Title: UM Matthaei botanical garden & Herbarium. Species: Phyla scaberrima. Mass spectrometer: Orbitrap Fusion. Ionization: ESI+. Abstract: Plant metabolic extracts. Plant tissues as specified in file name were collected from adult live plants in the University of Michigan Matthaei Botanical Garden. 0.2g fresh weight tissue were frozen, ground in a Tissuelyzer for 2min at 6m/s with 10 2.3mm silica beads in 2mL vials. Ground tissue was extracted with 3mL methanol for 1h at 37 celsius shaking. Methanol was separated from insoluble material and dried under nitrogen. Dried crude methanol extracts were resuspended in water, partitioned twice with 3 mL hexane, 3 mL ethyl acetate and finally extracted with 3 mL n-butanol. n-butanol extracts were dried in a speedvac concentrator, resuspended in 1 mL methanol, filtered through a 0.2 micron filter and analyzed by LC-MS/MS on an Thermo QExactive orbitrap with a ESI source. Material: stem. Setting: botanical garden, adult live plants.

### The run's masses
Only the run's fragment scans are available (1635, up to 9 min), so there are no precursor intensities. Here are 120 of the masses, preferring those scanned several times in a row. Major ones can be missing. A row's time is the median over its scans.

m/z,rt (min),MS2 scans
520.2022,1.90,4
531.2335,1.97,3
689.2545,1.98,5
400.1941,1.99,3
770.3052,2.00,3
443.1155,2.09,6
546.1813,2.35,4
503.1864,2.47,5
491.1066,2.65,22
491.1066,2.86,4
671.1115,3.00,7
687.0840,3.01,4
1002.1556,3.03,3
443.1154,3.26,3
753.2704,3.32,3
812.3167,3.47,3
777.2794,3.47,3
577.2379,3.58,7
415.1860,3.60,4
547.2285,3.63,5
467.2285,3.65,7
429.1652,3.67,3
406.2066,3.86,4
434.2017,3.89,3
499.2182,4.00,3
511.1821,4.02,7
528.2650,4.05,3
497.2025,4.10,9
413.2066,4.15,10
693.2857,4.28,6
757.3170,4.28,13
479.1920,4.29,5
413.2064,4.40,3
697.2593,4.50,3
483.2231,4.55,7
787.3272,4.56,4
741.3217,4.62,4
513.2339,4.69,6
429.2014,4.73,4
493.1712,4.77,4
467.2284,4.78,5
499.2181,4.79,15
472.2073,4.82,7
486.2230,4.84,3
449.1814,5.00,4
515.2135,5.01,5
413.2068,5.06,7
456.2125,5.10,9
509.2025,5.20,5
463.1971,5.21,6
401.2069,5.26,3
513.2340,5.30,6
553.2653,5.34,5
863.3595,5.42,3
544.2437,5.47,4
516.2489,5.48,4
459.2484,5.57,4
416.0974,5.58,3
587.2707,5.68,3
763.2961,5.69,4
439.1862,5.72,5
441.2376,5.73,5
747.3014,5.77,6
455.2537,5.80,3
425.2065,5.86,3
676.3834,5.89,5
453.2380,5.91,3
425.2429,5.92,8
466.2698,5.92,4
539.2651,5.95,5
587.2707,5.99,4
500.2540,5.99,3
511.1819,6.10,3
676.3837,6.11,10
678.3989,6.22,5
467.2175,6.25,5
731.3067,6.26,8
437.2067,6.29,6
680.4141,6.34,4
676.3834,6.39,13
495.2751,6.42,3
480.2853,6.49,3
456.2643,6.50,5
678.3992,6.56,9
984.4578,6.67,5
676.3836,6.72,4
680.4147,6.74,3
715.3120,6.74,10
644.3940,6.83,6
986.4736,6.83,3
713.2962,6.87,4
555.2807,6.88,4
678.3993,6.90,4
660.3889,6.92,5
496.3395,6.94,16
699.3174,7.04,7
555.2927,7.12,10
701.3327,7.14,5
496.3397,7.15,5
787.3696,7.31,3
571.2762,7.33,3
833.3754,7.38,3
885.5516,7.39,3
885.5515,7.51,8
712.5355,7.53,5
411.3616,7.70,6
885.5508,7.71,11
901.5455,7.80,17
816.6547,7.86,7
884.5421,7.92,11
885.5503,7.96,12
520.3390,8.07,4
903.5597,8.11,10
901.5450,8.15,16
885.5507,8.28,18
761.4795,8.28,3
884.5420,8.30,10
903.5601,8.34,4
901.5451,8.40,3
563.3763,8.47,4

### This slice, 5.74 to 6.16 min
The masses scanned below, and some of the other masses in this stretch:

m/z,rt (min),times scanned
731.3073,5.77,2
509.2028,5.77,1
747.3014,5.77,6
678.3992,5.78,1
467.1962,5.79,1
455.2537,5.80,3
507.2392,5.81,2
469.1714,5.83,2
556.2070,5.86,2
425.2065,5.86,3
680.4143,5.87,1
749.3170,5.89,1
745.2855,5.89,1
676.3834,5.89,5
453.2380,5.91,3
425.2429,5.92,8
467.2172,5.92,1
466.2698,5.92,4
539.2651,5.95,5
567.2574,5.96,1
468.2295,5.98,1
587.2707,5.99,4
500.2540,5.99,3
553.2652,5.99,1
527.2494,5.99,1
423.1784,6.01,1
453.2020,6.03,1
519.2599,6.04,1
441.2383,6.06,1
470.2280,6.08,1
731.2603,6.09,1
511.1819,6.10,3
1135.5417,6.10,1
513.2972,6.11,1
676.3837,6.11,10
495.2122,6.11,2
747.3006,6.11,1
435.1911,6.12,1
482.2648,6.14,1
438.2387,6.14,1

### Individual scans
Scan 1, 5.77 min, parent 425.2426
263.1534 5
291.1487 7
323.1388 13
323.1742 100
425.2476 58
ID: Candidate ion formulas, none certain: C25H33N2O4+, score 0.82. If right, neutral C25H32N2O4, [M+H]+. Under C25H33N2O4+: fragment formulas: 323.1742 C20H23N2O2+, 323.1388 C19H19N2O3+, 291.1487 C19H19N2O+, 263.1534 C18H19N2+.

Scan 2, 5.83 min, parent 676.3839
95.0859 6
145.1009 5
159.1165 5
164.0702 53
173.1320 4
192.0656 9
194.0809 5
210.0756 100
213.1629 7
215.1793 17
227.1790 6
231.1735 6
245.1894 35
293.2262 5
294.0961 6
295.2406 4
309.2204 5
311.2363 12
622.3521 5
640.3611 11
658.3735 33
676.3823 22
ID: Best ion formula, uncertain: C40H54NO8+. Estimated probability 0.66.
Assigned peaks:
  95.0859 C7H11+
  145.1009 C11H13+
  159.1165 C12H15+
  164.0702 C9H10NO2+
  173.1320 C13H17+
  192.0656 C10H10NO3+
  194.0809 C10H12NO3+
  210.0756 C10H12NO4+
  213.1629 C16H21+
  215.1793 C16H23+
  227.1790 C17H23+
  231.1735 C16H23O+
  245.1894 C17H25O+
  293.2262 C22H29+
  294.0961 C14H16NO6+
  309.2204 C22H29O+
  311.2363 C22H31O+
  622.3521 C40H48NO5+ (3 H2O lost)
  640.3611 C40H50NO6+ (2 H2O lost)
  658.3735 C40H52NO7+ (H2O lost)
  676.3823 C40H54NO8+ (precursor)

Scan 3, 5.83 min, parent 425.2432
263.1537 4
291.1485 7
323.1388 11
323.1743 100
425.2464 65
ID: Candidate ion formulas, none certain: C25H33N2O4+, score 0.88. If right, neutral C25H32N2O4, [M+H]+. Under C25H33N2O4+: fragment formulas: 323.1743 C20H23N2O2+, 323.1388 C19H19N2O3+, 291.1485 C19H19N2O+, 263.1537 C18H19N2+.

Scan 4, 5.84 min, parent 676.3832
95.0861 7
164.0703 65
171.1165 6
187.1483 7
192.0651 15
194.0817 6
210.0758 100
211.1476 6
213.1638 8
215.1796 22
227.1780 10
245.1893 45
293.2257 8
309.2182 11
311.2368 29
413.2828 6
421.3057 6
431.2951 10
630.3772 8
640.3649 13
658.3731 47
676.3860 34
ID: Best ion formula, uncertain: C40H54NO8+. Estimated probability 0.66.
Assigned peaks:
  95.0861 C7H11+
  164.0703 C9H10NO2+
  171.1165 C13H15+
  187.1483 C14H19+
  192.0651 C10H10NO3+
  194.0817 C10H12NO3+
  210.0758 C10H12NO4+
  211.1476 C16H19+
  213.1638 C16H21+
  215.1796 C16H23+
  245.1893 C17H25O+
  293.2257 C22H29+
  311.2368 C22H31O+
  413.2828 C30H37O+
  431.2951 C30H39O2+
  630.3772 C39H52NO6+ (CH2O2 lost)
  658.3731 C40H52NO7+ (H2O lost)
  676.3860 C40H54NO8+ (precursor)

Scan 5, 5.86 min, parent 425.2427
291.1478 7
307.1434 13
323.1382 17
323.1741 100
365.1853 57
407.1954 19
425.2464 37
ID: C25H33N2O4+; most likely C25H32N2O4 as [M+H]+. No structure assigned. Estimated probability 0.85.
Assigned peaks:
  291.1478 C19H19N2O+
  307.1434 C19H19N2O2+
  323.1382 C19H19N2O3+
  323.1741 C20H23N2O2+
  365.1853 C22H25N2O3+ (C3H8O lost)
  425.2464 C25H33N2O4+ (precursor)

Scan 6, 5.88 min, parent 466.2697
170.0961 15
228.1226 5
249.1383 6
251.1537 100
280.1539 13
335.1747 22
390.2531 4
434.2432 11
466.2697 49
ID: C27H36N3O4+; most likely C27H35N3O4 as [M+H]+. No structure assigned. Estimated probability 0.86.
Assigned peaks:
  170.0961 C12H12N+
  228.1226 C11H18NO4+
  249.1383 C17H17N2+
  251.1537 C17H19N2+
  280.1539 C15H22NO4+
  335.1747 C21H23N2O2+
  390.2531 C25H32N3O+ (C2H4O3 lost)
  434.2432 C26H32N3O3+ (CH4O lost)
  466.2697 C27H36N3O4+ (precursor)

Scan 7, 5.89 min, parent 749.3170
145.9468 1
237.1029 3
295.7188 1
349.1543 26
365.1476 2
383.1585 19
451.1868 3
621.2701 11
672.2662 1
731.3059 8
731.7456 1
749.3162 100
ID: Best ion formula, uncertain: C42H45N4O9+. Estimated probability 0.68.
Assigned peaks:
  237.1029 C15H13N2O+
  349.1543 C21H21N2O3+
  383.1585 C21H23N2O5+
  451.1868 C25H27N2O6+
  621.2701 C36H37N4O6+
  731.3059 C42H43N4O8+ (H2O lost)
  749.3162 C42H45N4O9+ (precursor)

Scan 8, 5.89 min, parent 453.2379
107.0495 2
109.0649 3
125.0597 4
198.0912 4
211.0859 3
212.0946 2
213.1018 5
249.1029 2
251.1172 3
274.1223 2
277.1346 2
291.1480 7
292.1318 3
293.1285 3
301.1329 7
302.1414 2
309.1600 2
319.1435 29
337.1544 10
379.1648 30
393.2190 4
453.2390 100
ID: C26H33N2O5+; most likely C26H32N2O5 as [M+H]+. No structure assigned. Estimated probability 0.84.
Assigned peaks:
  107.0495 C7H7O+
  109.0649 C7H9O+
  125.0597 C7H9O2+
  198.0912 C13H12NO+
  211.0859 C13H11N2O+
  213.1018 C13H13N2O+
  251.1172 C16H15N2O+
  274.1223 C19H16NO+
  291.1480 C19H19N2O+
  293.1285 C18H17N2O2+
  309.1600 C19H21N2O2+
  319.1435 C20H19N2O2+
  337.1544 C20H21N2O3+
  379.1648 C22H23N2O4+ (C4H10O lost)
  453.2390 C26H33N2O5+ (precursor)

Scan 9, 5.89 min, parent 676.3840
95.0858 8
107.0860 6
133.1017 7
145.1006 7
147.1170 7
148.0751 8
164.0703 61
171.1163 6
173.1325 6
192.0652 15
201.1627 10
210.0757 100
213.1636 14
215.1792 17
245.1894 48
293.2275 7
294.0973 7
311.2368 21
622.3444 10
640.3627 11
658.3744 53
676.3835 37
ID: Best ion formula, uncertain: C40H54NO8+. Estimated probability 0.66.
Assigned peaks:
  95.0858 C7H11+
  107.0860 C8H11+
  133.1017 C10H13+
  145.1006 C11H13+
  147.1170 C11H15+
  148.0751 C9H10NO+
  164.0703 C9H10NO2+
  171.1163 C13H15+
  173.1325 C13H17+
  192.0652 C10H10NO3+
  201.1627 C15H21+
  210.0757 C10H12NO4+
  213.1636 C16H21+
  215.1792 C16H23+
  245.1894 C17H25O+
  294.0973 C14H16NO6+
  311.2368 C22H31O+
  640.3627 C40H50NO6+ (2 H2O lost)
  658.3744 C40H52NO7+ (H2O lost)
  676.3835 C40H54NO8+ (precursor)

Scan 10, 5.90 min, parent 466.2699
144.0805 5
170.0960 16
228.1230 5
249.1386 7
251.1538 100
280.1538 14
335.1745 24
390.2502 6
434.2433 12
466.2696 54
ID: C27H36N3O4+; most likely C27H35N3O4 as [M+H]+. No structure assigned. Estimated probability 0.86.
Assigned peaks:
  144.0805 C10H10N+
  170.0960 C12H12N+
  228.1230 C11H18NO4+
  249.1386 C17H17N2+
  251.1538 C17H19N2+
  280.1538 C15H22NO4+
  335.1745 C21H23N2O2+
  434.2433 C26H32N3O3+ (CH4O lost)
  466.2696 C27H36N3O4+ (precursor)

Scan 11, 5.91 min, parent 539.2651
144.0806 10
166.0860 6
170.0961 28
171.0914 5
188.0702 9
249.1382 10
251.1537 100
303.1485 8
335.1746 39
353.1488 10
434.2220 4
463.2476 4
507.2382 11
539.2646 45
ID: C32H35N4O4+; most likely C32H34N4O4 as [M+H]+. No structure assigned. Estimated probability 0.80.
Ranked candidates for C32H34N4O4 [M+H]+:
  0.15 CC=C1CN2CCc3c([nH]c4ccccc34)C2CC1C(C(=O)OC)C1NC(C(=O)O)Cc2c1[nH]c1ccccc21 (in silico)
  0.85 other
Assigned peaks:
  144.0806 C10H10N+
  166.0860 C9H12NO2+
  170.0961 C12H12N+
  171.0914 C11H11N2+
  188.0702 C11H10NO2+
  249.1382 C17H17N2+
  251.1537 C17H19N2+
  303.1485 C20H19N2O+
  335.1746 C21H23N2O2+
  353.1488 C20H21N2O4+
  434.2220 C29H28N3O+
  463.2476 C30H31N4O+ (C2H4O3 lost)
  507.2382 C31H31N4O3+ (CH4O lost)
  539.2646 C32H35N4O4+ (precursor)

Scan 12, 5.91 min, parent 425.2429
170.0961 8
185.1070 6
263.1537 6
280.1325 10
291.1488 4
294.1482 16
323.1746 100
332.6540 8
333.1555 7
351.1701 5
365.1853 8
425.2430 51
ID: C25H33N2O4+; most likely C25H32N2O4 as [M+H]+. No structure assigned. Estimated probability 0.79.
Assigned peaks:
  170.0961 C12H12N+
  185.1070 C12H13N2+
  263.1537 C18H19N2+
  280.1325 C18H18NO2+
  291.1488 C19H19N2O+
  294.1482 C19H20NO2+
  323.1746 C20H23N2O2+
  351.1701 C21H23N2O3+ (C4H10O lost)
  365.1853 C22H25N2O3+ (C3H8O lost)
  425.2430 C25H33N2O4+ (precursor)

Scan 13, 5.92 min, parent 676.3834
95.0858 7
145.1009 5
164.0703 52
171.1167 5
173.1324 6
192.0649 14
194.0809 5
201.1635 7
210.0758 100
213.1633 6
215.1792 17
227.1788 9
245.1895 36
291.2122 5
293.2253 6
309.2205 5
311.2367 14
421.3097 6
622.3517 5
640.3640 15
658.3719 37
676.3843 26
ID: Best ion formula, uncertain: C40H54NO8+. Estimated probability 0.66.
Assigned peaks:
  95.0858 C7H11+
  145.1009 C11H13+
  164.0703 C9H10NO2+
  171.1167 C13H15+
  173.1324 C13H17+
  192.0649 C10H10NO3+
  194.0809 C10H12NO3+
  201.1635 C15H21+
  210.0758 C10H12NO4+
  213.1633 C16H21+
  215.1792 C16H23+
  227.1788 C17H23+
  245.1895 C17H25O+
  293.2253 C22H29+
  309.2205 C22H29O+
  311.2367 C22H31O+
  421.3097 C29H41O2+
  622.3517 C40H48NO5+ (3 H2O lost)
  640.3640 C40H50NO6+ (2 H2O lost)
  658.3719 C40H52NO7+ (H2O lost)
  676.3843 C40H54NO8+ (precursor)

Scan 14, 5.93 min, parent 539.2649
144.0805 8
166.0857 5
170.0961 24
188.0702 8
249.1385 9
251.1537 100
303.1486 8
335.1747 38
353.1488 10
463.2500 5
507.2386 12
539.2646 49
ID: C32H35N4O4+; most likely C32H34N4O4 as [M+H]+. No structure assigned. Estimated probability 0.80.
Ranked candidates for C32H34N4O4 [M+H]+:
  0.15 CC=C1CN2CCc3c([nH]c4ccccc34)C2CC1C(C(=O)OC)C1NC(C(=O)O)Cc2c1[nH]c1ccccc21 (in silico)
  0.85 other
Assigned peaks:
  144.0805 C10H10N+
  166.0857 C9H12NO2+
  170.0961 C12H12N+
  188.0702 C11H10NO2+
  249.1385 C17H17N2+
  251.1537 C17H19N2+
  303.1486 C20H19N2O+
  335.1747 C21H23N2O2+
  353.1488 C20H21N2O4+
  507.2386 C31H31N4O3+ (CH4O lost)
  539.2646 C32H35N4O4+ (precursor)

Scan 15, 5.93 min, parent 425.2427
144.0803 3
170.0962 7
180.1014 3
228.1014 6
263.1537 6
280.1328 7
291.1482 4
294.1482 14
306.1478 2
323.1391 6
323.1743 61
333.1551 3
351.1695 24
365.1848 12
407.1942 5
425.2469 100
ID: Candidate ion formulas, none certain: C25H33N2O4+, score 0.68. If right, neutral C25H32N2O4, [M+H]+. Under C25H33N2O4+: fragments: 365.1848 C22H25N2O3+, 351.1695 C21H23N2O3+, 323.1743 C20H23N2O2+, 323.1391 C19H19N2O3+, 306.1478 C20H20NO2+, 294.1482 C19H20NO2+, 291.1482 C19H19N2O+, 280.1328 C18H18NO2+, 263.1537 C18H19N2+, 228.1014 C14H14NO2+, 180.1014 C10H14NO2+, 170.0962 C12H12N+, 144.0803 C10H10N+.

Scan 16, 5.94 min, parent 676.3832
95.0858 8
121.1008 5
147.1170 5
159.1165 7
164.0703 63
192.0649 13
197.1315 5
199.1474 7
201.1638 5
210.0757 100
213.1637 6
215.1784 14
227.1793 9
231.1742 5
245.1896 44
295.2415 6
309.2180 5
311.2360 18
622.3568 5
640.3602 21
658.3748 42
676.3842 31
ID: Best ion formula, uncertain: C40H54NO8+. Estimated probability 0.66.
Assigned peaks:
  95.0858 C7H11+
  121.1008 C9H13+
  147.1170 C11H15+
  159.1165 C12H15+
  164.0703 C9H10NO2+
  192.0649 C10H10NO3+
  197.1315 C15H17+
  199.1474 C15H19+
  201.1638 C15H21+
  210.0757 C10H12NO4+
  213.1637 C16H21+
  215.1784 C16H23+
  227.1793 C17H23+
  231.1742 C16H23O+
  245.1896 C17H25O+
  295.2415 C22H31+
  311.2360 C22H31O+
  658.3748 C40H52NO7+ (H2O lost)
  676.3842 C40H54NO8+ (precursor)

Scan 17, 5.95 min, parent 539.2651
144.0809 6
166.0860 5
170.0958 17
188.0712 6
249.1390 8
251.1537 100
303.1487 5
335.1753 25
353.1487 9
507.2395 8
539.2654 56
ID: C32H35N4O4+; most likely C32H34N4O4 as [M+H]+. No structure assigned. Estimated probability 0.80.
Ranked candidates for C32H34N4O4 [M+H]+:
  0.15 CC=C1CN2CCc3c([nH]c4ccccc34)C2CC1C(C(=O)OC)C1NC(C(=O)O)Cc2c1[nH]c1ccccc21 (in silico)
  0.85 other
Assigned peaks:
  144.0809 C10H10N+
  166.0860 C9H12NO2+
  170.0958 C12H12N+
  188.0712 C11H10NO2+
  249.1390 C17H17N2+
  251.1537 C17H19N2+
  303.1487 C20H19N2O+
  335.1753 C21H23N2O2+
  353.1487 C20H21N2O4+
  507.2395 C31H31N4O3+ (CH4O lost)
  539.2654 C32H35N4O4+ (precursor)

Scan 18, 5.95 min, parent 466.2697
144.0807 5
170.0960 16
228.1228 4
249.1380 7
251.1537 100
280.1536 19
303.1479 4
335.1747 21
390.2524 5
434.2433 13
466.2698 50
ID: C27H36N3O4+; most likely C27H35N3O4 as [M+H]+. No structure assigned. Estimated probability 0.86.
Assigned peaks:
  144.0807 C10H10N+
  170.0960 C12H12N+
  228.1228 C11H18NO4+
  249.1380 C17H17N2+
  251.1537 C17H19N2+
  280.1536 C15H22NO4+
  303.1479 C20H19N2O+
  335.1747 C21H23N2O2+
  390.2524 C25H32N3O+ (C2H4O3 lost)
  434.2433 C26H32N3O3+ (CH4O lost)
  466.2698 C27H36N3O4+ (precursor)

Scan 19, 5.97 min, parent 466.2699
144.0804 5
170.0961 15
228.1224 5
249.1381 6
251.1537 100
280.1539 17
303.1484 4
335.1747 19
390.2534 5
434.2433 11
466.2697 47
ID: C27H36N3O4+; most likely C27H35N3O4 as [M+H]+. No structure assigned. Estimated probability 0.86.
Assigned peaks:
  144.0804 C10H10N+
  170.0961 C12H12N+
  228.1224 C11H18NO4+
  249.1381 C17H17N2+
  251.1537 C17H19N2+
  280.1539 C15H22NO4+
  303.1484 C20H19N2O+
  335.1747 C21H23N2O2+
  390.2534 C25H32N3O+ (C2H4O3 lost)
  434.2433 C26H32N3O3+ (CH4O lost)
  466.2697 C27H36N3O4+ (precursor)

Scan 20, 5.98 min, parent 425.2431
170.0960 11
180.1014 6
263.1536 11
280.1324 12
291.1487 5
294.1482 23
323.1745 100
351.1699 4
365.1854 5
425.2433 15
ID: C25H33N2O4+; most likely C25H32N2O4 as [M+H]+. No structure assigned. Estimated probability 0.81.
Assigned peaks:
  170.0960 C12H12N+
  180.1014 C10H14NO2+
  263.1536 C18H19N2+
  280.1324 C18H18NO2+
  291.1487 C19H19N2O+
  294.1482 C19H20NO2+
  323.1745 C20H23N2O2+
  351.1699 C21H23N2O3+ (C4H10O lost)
  365.1854 C22H25N2O3+ (C3H8O lost)
  425.2433 C25H33N2O4+ (precursor)

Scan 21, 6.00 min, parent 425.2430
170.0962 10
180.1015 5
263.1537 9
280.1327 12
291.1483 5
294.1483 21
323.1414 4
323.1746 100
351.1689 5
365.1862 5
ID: C25H33N2O4+; most likely C25H32N2O4 as [M+H]+. No structure assigned. Estimated probability 0.81.
Assigned peaks:
  170.0962 C12H12N+
  180.1015 C10H14NO2+
  263.1537 C18H19N2+
  280.1327 C18H18NO2+
  291.1483 C19H19N2O+
  294.1483 C19H20NO2+
  323.1746 C20H23N2O2+
  351.1689 C21H23N2O3+ (C4H10O lost)
  365.1862 C22H25N2O3+ (C3H8O lost)

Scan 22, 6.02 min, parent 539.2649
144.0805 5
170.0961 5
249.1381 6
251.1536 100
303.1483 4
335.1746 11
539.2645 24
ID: C32H35N4O4+; most likely C32H34N4O4 as [M+H]+. No structure assigned. Estimated probability 0.81.
Ranked candidates for C32H34N4O4 [M+H]+:
  0.15 CC=C1CN2CCc3c([nH]c4ccccc34)C2CC1C(C(=O)OC)C1NC(C(=O)O)Cc2c1[nH]c1ccccc21 (in silico)
  0.85 other
Assigned peaks:
  144.0805 C10H10N+
  170.0961 C12H12N+
  249.1381 C17H17N2+
  251.1536 C17H19N2+
  303.1483 C20H19N2O+
  335.1746 C21H23N2O2+
  539.2645 C32H35N4O4+ (precursor)

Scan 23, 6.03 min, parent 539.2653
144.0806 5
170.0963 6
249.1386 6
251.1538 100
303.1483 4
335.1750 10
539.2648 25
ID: C32H35N4O4+; most likely C32H34N4O4 as [M+H]+. No structure assigned. Estimated probability 0.81.
Ranked candidates for C32H34N4O4 [M+H]+:
  0.15 CC=C1CN2CCc3c([nH]c4ccccc34)C2CC1C(C(=O)OC)C1NC(C(=O)O)Cc2c1[nH]c1ccccc21 (in silico)
  0.85 other
Assigned peaks:
  144.0806 C10H10N+
  170.0963 C12H12N+
  249.1386 C17H17N2+
  251.1538 C17H19N2+
  303.1483 C20H19N2O+
  335.1750 C21H23N2O2+
  539.2648 C32H35N4O4+ (precursor)

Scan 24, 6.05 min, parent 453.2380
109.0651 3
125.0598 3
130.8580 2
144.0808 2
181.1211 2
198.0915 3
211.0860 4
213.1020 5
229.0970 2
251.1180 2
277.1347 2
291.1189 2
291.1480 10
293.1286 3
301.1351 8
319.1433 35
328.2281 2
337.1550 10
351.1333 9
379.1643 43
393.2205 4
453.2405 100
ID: C26H33N2O5+; most likely C26H32N2O5 as [M+H]+. No structure assigned. Estimated probability 0.86.
Assigned peaks:
  109.0651 C7H9O+
  125.0598 C7H9O2+
  144.0808 C10H10N+
  181.1211 C11H17O2+
  198.0915 C13H12NO+
  211.0860 C13H11N2O+
  213.1020 C13H13N2O+
  229.0970 C13H13N2O2+
  251.1180 C16H15N2O+
  291.1480 C19H19N2O+
  293.1286 C18H17N2O2+
  319.1433 C20H19N2O2+
  337.1550 C20H21N2O3+
  351.1333 C20H19N2O4+
  379.1643 C22H23N2O4+ (C4H10O lost)
  453.2405 C26H33N2O5+ (precursor)

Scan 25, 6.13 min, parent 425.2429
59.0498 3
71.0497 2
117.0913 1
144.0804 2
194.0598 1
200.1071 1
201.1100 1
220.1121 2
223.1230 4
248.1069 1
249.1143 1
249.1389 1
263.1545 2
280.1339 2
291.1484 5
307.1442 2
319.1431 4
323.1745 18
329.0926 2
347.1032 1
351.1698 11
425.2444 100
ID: C25H33N2O4+; most likely C25H32N2O4 as [M+H]+. No structure assigned. Estimated probability 0.81.
Assigned peaks:
  59.0498 C3H7O+
  71.0497 C4H7O+
  117.0913 C6H13O2+
  144.0804 C10H10N+
  194.0598 C13H8NO+
  200.1071 C13H14NO+
  220.1121 C16H14N+
  223.1230 C15H15N2+
  248.1069 C17H14NO+
  249.1389 C17H17N2+
  263.1545 C18H19N2+
  291.1484 C19H19N2O+
  307.1442 C19H19N2O2+
  323.1745 C20H23N2O2+
  351.1698 C21H23N2O3+ (C4H10O lost)
  425.2444 C25H33N2O4+ (precursor)

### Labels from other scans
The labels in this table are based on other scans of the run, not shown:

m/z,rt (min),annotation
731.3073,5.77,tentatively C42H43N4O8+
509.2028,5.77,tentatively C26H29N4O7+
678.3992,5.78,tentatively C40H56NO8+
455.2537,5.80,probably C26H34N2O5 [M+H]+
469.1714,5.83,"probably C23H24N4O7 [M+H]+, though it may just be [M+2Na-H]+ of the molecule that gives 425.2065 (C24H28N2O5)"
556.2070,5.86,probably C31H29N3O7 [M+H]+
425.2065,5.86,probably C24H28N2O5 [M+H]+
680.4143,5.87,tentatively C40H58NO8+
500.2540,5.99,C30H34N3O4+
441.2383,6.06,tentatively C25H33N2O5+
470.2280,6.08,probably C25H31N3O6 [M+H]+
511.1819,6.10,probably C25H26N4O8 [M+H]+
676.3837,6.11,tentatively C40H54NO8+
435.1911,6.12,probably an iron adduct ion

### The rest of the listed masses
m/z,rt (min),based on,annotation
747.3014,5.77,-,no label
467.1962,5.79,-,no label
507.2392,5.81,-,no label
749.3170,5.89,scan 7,tentatively C42H45N4O9+
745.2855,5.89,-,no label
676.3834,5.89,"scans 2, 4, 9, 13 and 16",tentatively C40H54NO8+
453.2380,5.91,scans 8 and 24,probably C26H32N2O5 [M+H]+
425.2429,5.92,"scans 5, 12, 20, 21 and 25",probably C25H32N2O4 [M+H]+
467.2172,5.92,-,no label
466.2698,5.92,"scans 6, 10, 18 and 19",probably C27H35N3O4 [M+H]+
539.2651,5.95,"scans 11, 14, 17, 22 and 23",probably C32H34N4O4 [M+H]+
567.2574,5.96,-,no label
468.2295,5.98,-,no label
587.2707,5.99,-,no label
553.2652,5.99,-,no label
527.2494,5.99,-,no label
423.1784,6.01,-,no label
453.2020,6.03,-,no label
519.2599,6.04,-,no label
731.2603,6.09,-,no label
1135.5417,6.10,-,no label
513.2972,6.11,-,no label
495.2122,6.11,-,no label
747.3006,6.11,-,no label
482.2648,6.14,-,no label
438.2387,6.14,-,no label